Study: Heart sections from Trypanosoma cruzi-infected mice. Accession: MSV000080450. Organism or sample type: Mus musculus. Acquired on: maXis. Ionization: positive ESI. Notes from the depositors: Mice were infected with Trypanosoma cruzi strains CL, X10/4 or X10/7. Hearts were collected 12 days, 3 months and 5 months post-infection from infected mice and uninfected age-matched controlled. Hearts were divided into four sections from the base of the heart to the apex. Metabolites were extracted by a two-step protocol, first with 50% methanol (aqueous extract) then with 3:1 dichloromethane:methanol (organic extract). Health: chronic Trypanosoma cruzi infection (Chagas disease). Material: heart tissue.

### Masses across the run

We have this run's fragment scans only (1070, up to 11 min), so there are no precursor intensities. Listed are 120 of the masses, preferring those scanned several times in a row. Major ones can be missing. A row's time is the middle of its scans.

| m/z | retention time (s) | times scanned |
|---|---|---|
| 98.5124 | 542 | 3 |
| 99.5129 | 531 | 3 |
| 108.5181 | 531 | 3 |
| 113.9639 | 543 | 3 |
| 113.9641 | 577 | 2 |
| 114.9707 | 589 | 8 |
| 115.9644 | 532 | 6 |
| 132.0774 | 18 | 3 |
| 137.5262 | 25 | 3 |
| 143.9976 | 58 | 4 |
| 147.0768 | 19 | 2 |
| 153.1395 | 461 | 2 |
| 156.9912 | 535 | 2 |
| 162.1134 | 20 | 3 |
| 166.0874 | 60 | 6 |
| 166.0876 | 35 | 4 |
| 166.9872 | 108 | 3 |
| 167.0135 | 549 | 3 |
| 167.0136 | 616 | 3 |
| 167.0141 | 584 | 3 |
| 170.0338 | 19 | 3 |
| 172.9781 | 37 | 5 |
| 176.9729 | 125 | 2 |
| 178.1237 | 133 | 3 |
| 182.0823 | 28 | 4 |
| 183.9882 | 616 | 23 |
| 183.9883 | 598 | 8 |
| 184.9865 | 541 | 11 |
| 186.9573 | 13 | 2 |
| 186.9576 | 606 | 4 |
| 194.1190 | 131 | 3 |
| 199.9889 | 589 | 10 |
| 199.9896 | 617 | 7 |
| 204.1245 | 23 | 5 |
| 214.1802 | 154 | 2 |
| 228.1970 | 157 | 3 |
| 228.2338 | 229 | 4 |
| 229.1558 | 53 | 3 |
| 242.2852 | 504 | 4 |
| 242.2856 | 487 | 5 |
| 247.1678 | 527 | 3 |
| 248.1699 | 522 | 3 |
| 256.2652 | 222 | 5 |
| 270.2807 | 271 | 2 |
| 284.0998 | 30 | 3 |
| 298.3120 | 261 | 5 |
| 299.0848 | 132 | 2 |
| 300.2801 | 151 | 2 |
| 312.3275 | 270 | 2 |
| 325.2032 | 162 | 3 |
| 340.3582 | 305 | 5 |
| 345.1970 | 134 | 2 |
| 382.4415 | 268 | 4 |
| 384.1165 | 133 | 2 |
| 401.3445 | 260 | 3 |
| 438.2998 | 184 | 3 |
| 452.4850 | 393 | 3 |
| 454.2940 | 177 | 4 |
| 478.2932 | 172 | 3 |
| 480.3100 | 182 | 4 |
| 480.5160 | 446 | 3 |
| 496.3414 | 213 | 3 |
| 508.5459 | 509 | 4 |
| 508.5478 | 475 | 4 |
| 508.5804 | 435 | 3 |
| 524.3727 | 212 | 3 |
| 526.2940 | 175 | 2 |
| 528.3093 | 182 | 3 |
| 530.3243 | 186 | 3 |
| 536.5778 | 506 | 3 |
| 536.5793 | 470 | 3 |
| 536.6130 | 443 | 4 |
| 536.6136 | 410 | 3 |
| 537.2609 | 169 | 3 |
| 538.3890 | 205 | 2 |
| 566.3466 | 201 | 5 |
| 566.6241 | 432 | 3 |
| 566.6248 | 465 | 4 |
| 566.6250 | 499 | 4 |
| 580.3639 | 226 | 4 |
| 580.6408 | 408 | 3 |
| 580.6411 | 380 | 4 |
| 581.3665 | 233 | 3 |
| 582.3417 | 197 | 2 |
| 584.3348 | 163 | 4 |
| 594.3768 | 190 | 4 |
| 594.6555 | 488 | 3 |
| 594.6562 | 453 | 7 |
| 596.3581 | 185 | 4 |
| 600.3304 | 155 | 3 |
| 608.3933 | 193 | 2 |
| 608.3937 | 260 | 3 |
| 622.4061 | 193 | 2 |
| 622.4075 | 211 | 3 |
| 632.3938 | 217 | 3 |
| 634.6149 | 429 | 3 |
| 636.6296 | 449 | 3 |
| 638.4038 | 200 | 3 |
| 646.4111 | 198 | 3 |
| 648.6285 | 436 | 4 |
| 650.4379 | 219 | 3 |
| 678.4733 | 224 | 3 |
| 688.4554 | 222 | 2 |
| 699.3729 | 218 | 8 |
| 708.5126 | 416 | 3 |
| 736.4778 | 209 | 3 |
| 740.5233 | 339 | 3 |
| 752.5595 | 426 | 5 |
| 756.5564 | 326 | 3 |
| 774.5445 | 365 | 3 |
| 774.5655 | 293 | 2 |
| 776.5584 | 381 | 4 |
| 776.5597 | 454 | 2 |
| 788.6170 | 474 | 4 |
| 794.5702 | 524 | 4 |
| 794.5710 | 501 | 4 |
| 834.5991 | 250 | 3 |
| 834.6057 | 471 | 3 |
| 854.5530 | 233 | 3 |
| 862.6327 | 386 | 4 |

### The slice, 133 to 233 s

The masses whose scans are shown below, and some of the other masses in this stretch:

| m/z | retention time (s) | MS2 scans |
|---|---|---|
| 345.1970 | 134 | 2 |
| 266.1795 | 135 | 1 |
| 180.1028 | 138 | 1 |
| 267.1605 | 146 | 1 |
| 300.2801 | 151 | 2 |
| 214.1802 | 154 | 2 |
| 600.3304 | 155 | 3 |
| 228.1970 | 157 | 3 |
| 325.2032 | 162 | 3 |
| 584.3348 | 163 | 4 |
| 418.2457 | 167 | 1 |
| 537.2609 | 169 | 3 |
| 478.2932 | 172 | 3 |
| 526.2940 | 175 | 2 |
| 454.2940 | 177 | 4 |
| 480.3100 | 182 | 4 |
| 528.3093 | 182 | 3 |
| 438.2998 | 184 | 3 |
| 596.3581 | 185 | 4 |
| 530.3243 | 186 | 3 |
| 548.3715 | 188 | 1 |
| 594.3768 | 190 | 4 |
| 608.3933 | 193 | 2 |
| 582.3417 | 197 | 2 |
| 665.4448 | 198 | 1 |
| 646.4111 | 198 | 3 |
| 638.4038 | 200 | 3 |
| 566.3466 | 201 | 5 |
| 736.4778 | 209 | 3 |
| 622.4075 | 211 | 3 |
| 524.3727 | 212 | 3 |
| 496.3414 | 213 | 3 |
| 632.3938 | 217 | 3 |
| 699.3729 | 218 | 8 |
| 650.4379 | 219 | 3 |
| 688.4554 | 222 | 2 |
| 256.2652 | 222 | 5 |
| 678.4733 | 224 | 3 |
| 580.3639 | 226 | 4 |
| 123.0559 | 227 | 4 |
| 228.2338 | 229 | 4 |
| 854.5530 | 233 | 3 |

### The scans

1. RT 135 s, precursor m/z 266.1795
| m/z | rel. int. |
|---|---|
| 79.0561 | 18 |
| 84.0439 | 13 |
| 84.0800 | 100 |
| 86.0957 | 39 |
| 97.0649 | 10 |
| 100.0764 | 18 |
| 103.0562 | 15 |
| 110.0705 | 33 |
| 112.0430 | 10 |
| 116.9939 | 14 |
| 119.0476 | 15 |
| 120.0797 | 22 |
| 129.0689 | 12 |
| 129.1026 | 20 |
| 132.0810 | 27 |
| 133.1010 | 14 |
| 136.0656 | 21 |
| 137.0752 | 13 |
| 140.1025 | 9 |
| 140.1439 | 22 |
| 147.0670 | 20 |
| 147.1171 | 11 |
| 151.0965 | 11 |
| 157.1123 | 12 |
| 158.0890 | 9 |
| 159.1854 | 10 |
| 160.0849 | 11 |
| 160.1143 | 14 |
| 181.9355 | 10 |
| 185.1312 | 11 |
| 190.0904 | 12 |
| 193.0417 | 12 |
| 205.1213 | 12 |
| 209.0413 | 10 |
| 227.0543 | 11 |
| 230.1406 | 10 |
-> Fragments with one fitting formula: 86.0957 C5H12N+, 79.0561 C6H7+. Commonly read as 86.0957 (leucine or isoleucine immonium), though other structures fit.

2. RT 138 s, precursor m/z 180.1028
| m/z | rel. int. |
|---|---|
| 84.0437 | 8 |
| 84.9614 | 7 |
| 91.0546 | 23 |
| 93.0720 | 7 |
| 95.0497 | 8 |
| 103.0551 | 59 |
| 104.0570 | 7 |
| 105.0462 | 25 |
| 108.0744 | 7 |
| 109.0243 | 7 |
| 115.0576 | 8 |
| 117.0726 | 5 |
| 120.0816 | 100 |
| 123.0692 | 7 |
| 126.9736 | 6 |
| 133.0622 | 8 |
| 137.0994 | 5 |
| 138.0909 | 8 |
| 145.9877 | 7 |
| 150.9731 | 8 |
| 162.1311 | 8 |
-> C10H14NO2+; most likely C10H13NO2 as [M+H]+. No structure assigned.

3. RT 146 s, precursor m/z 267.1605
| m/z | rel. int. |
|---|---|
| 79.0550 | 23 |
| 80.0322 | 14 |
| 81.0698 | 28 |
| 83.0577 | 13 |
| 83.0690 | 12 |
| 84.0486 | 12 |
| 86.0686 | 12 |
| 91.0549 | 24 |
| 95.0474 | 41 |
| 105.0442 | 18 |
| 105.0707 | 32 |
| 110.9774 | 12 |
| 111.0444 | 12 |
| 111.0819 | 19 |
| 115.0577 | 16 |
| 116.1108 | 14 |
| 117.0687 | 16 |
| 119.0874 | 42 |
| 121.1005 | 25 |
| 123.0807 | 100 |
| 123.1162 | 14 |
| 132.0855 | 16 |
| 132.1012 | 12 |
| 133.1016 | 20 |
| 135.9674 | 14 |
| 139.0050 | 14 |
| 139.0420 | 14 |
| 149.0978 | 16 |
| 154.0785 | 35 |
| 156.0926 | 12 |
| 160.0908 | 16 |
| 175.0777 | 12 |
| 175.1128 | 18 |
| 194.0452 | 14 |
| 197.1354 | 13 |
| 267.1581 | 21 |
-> Composition C15H23O4+; not identified further.

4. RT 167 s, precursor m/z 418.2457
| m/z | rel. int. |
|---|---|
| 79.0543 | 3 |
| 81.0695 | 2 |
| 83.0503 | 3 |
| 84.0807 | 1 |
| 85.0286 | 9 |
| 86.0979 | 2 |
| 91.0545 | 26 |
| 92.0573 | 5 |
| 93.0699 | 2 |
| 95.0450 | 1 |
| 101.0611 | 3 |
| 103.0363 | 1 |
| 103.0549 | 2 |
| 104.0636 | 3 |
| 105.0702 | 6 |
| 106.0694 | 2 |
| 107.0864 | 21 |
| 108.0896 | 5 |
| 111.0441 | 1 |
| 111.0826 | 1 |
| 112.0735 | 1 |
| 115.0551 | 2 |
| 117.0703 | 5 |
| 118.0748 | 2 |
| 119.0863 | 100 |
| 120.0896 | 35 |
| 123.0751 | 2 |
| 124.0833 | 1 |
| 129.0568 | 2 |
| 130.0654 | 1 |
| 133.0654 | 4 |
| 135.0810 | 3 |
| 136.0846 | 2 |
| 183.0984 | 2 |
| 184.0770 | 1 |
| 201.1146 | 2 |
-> Ion formula probably C20H36NO8+. Another ion of the same compound would help confirm this.

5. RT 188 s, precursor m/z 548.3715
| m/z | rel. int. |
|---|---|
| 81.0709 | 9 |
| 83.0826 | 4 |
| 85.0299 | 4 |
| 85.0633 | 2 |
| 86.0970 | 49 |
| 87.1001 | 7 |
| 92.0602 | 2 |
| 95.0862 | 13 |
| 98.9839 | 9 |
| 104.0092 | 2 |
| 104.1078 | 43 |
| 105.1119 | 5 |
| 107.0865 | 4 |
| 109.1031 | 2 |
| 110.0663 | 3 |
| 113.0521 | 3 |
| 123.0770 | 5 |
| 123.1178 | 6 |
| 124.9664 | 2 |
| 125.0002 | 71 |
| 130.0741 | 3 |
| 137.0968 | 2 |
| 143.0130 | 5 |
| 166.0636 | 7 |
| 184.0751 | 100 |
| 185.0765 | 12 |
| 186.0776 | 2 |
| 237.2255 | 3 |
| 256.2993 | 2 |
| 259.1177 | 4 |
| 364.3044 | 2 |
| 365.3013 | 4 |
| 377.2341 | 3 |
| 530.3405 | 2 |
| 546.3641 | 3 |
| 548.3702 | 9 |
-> Lipid: LPC 20:2 (C28H54NO7P, [M+H]+).

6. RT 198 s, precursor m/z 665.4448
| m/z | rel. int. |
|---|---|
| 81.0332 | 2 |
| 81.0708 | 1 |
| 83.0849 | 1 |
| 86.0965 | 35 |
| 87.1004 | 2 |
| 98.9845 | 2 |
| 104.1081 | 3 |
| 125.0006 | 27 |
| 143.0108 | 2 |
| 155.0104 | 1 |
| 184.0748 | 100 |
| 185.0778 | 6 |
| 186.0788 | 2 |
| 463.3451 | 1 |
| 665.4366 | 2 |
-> Composition C33H66N2O9P+; not identified further. Class: Glycerophospholipids.

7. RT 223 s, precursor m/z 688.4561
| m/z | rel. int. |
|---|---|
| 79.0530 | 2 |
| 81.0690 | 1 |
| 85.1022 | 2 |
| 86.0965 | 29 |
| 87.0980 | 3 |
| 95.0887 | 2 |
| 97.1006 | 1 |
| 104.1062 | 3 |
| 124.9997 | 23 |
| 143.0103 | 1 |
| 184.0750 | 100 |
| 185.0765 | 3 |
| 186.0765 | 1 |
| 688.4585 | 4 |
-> Ion formula probably C36H67NO9P+. Class: Glycerophospholipids.

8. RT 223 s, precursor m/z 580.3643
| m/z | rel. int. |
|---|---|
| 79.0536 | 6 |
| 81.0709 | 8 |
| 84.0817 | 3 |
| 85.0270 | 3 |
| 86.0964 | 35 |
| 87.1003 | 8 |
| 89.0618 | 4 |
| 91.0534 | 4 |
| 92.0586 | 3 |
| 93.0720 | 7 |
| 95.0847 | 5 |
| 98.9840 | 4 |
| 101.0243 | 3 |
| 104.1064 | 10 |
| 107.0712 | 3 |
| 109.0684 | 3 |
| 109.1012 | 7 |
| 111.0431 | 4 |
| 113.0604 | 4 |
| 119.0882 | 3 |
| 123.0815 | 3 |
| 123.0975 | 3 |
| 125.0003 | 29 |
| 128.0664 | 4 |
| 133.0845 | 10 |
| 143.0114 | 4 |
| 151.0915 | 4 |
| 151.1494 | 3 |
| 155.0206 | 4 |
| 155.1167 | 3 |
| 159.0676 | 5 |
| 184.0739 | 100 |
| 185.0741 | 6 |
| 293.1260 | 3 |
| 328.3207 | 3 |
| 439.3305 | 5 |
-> C28H55NO9P+; most likely C28H54NO9P as [M+H]+. No structure assigned.

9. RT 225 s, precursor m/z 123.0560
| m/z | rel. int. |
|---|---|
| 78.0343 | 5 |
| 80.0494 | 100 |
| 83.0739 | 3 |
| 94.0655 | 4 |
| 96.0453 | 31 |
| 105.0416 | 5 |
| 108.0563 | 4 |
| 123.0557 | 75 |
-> Precursor loses HCN to 96.0453, HNCO to 80.0494. [M+H]+ of C6H6N2O, probably Nicotinamide, NC(=O)c1cccnc1. This scan alone may not settle the call.
Candidates for C6H6N2O [M+H]+, with the chance of each:
  Nicotinamide, NC(=O)c1cccnc1, p=0.82
  not listed, p=0.18

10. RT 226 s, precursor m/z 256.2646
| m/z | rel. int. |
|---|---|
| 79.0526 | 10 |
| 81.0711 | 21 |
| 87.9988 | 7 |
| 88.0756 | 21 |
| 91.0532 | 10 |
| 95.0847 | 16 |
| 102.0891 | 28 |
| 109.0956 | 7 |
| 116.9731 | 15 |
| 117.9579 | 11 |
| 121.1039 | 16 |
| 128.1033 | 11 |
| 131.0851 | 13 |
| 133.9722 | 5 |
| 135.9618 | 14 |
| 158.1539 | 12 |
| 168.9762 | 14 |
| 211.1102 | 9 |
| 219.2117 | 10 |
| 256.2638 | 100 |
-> Composition C16H34NO+; not identified further. This scan alone may not settle the call.

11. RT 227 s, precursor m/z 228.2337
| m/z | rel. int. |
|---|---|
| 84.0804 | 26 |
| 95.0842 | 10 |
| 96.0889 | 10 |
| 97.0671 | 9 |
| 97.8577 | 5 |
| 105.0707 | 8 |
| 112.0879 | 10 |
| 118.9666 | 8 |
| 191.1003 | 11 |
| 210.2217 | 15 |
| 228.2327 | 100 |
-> Precursor loses H2O to 210.2217. Ion formula probably C14H30NO+.

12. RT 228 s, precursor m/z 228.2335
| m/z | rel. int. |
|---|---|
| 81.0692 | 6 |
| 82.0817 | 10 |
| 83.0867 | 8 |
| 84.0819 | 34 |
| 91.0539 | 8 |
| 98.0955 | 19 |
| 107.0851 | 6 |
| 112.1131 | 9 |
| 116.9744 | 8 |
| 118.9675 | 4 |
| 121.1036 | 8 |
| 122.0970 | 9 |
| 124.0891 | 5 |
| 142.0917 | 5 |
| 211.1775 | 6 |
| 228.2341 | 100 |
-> Ion formula probably C14H30NO+. This scan alone may not settle the call.

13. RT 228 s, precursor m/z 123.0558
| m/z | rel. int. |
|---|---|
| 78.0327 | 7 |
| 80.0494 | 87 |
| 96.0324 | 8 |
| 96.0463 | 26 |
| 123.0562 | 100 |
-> Precursor loses HNCO to 80.0494. [M+H]+ of C6H6N2O, probably Nicotinamide, NC(=O)c1cccnc1.
Candidates for C6H6N2O [M+H]+, with the chance of each:
  Nicotinamide, NC(=O)c1cccnc1, p=0.89
  not listed, p=0.11

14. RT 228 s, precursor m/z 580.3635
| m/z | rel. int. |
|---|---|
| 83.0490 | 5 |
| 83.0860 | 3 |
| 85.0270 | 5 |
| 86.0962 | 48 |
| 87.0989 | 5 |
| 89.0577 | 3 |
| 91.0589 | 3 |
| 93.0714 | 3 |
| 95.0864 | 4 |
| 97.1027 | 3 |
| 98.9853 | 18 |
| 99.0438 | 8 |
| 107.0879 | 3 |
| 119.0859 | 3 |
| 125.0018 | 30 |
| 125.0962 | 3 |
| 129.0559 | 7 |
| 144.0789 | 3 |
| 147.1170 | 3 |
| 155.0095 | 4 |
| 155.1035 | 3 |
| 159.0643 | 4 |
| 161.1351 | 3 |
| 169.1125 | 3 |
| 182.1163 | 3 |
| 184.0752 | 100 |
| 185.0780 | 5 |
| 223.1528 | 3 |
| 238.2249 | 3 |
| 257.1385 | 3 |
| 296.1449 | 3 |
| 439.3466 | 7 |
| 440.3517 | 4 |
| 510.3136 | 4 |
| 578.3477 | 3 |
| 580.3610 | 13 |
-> Ion formula probably C28H55NO9P+.

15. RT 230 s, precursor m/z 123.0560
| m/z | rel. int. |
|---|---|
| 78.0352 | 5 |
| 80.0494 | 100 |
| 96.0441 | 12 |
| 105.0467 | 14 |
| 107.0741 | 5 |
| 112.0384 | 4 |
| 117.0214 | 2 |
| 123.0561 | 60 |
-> Precursor loses H2O to 105.0467, HCN to 96.0441, HNCO to 80.0494. [M+H]+ of C6H6N2O, probably Nicotinamide, NC(=O)c1cccnc1. Class: Pyridines and derivatives.
Candidates for C6H6N2O [M+H]+, with the chance of each:
  Nicotinamide, NC(=O)c1cccnc1, p=0.88
  not listed, p=0.12

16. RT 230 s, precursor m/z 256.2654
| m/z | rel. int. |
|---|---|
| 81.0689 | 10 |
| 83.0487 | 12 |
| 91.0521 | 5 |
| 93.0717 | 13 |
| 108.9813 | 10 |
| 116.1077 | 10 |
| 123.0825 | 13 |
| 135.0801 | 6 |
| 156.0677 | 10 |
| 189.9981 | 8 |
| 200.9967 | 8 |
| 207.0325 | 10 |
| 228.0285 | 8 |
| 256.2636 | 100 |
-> Ion formula probably C16H34NO+. This scan alone may not settle the call.

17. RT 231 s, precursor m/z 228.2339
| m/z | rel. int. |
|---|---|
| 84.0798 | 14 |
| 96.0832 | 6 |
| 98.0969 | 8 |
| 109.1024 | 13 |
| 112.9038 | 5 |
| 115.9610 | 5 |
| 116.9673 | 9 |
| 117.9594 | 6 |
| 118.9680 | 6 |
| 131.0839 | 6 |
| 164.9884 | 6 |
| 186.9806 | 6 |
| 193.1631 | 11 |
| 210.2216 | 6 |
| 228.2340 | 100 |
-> Ion formula probably C14H30NO+. This scan alone may not settle the call.

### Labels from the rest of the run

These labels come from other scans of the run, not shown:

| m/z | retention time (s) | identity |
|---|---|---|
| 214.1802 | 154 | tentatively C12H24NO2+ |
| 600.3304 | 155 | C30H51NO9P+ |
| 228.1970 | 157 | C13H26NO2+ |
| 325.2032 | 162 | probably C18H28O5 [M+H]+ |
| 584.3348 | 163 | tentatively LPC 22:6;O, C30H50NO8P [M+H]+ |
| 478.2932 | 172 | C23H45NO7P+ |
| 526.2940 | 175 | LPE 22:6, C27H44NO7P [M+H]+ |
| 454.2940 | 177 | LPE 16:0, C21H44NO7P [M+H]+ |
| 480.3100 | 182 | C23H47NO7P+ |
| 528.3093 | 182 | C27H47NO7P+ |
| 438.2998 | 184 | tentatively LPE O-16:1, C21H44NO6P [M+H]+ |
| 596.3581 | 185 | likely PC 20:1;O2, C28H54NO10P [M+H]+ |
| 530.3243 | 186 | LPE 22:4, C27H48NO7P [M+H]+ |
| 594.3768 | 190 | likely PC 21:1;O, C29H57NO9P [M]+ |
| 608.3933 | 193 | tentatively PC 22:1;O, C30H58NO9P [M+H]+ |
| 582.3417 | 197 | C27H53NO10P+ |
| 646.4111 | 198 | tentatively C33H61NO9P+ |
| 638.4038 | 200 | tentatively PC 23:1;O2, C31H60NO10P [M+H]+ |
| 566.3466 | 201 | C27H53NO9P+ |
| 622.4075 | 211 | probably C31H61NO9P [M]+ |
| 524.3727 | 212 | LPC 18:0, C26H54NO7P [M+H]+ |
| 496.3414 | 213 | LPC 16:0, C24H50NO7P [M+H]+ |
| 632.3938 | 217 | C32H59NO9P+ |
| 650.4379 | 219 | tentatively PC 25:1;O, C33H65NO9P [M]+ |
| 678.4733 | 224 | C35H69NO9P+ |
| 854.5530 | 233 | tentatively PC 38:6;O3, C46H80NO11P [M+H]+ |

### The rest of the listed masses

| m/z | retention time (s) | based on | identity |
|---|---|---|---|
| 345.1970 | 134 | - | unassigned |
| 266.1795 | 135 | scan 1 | unassigned |
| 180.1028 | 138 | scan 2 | probably C10H13NO2 [M+H]+ |
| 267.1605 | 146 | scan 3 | C15H23O4+ |
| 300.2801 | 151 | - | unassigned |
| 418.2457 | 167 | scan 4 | tentatively C20H36NO8+ |
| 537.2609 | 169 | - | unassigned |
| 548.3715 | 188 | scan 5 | LPC 20:2, C28H54NO7P [M+H]+ |
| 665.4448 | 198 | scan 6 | C33H66N2O9P+ |
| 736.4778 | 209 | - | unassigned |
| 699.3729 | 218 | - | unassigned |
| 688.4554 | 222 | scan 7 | tentatively C36H67NO9P+ |
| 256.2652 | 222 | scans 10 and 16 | probably C16H34NO+ |
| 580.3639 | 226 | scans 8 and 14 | probably C28H54NO9P [M+H]+ |
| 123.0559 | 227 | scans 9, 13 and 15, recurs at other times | likely Nicotinamide, C6H6N2O [M+H]+ (perhaps background, or a peak's tail) |
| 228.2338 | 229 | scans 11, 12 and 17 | tentatively C14H30NO+ |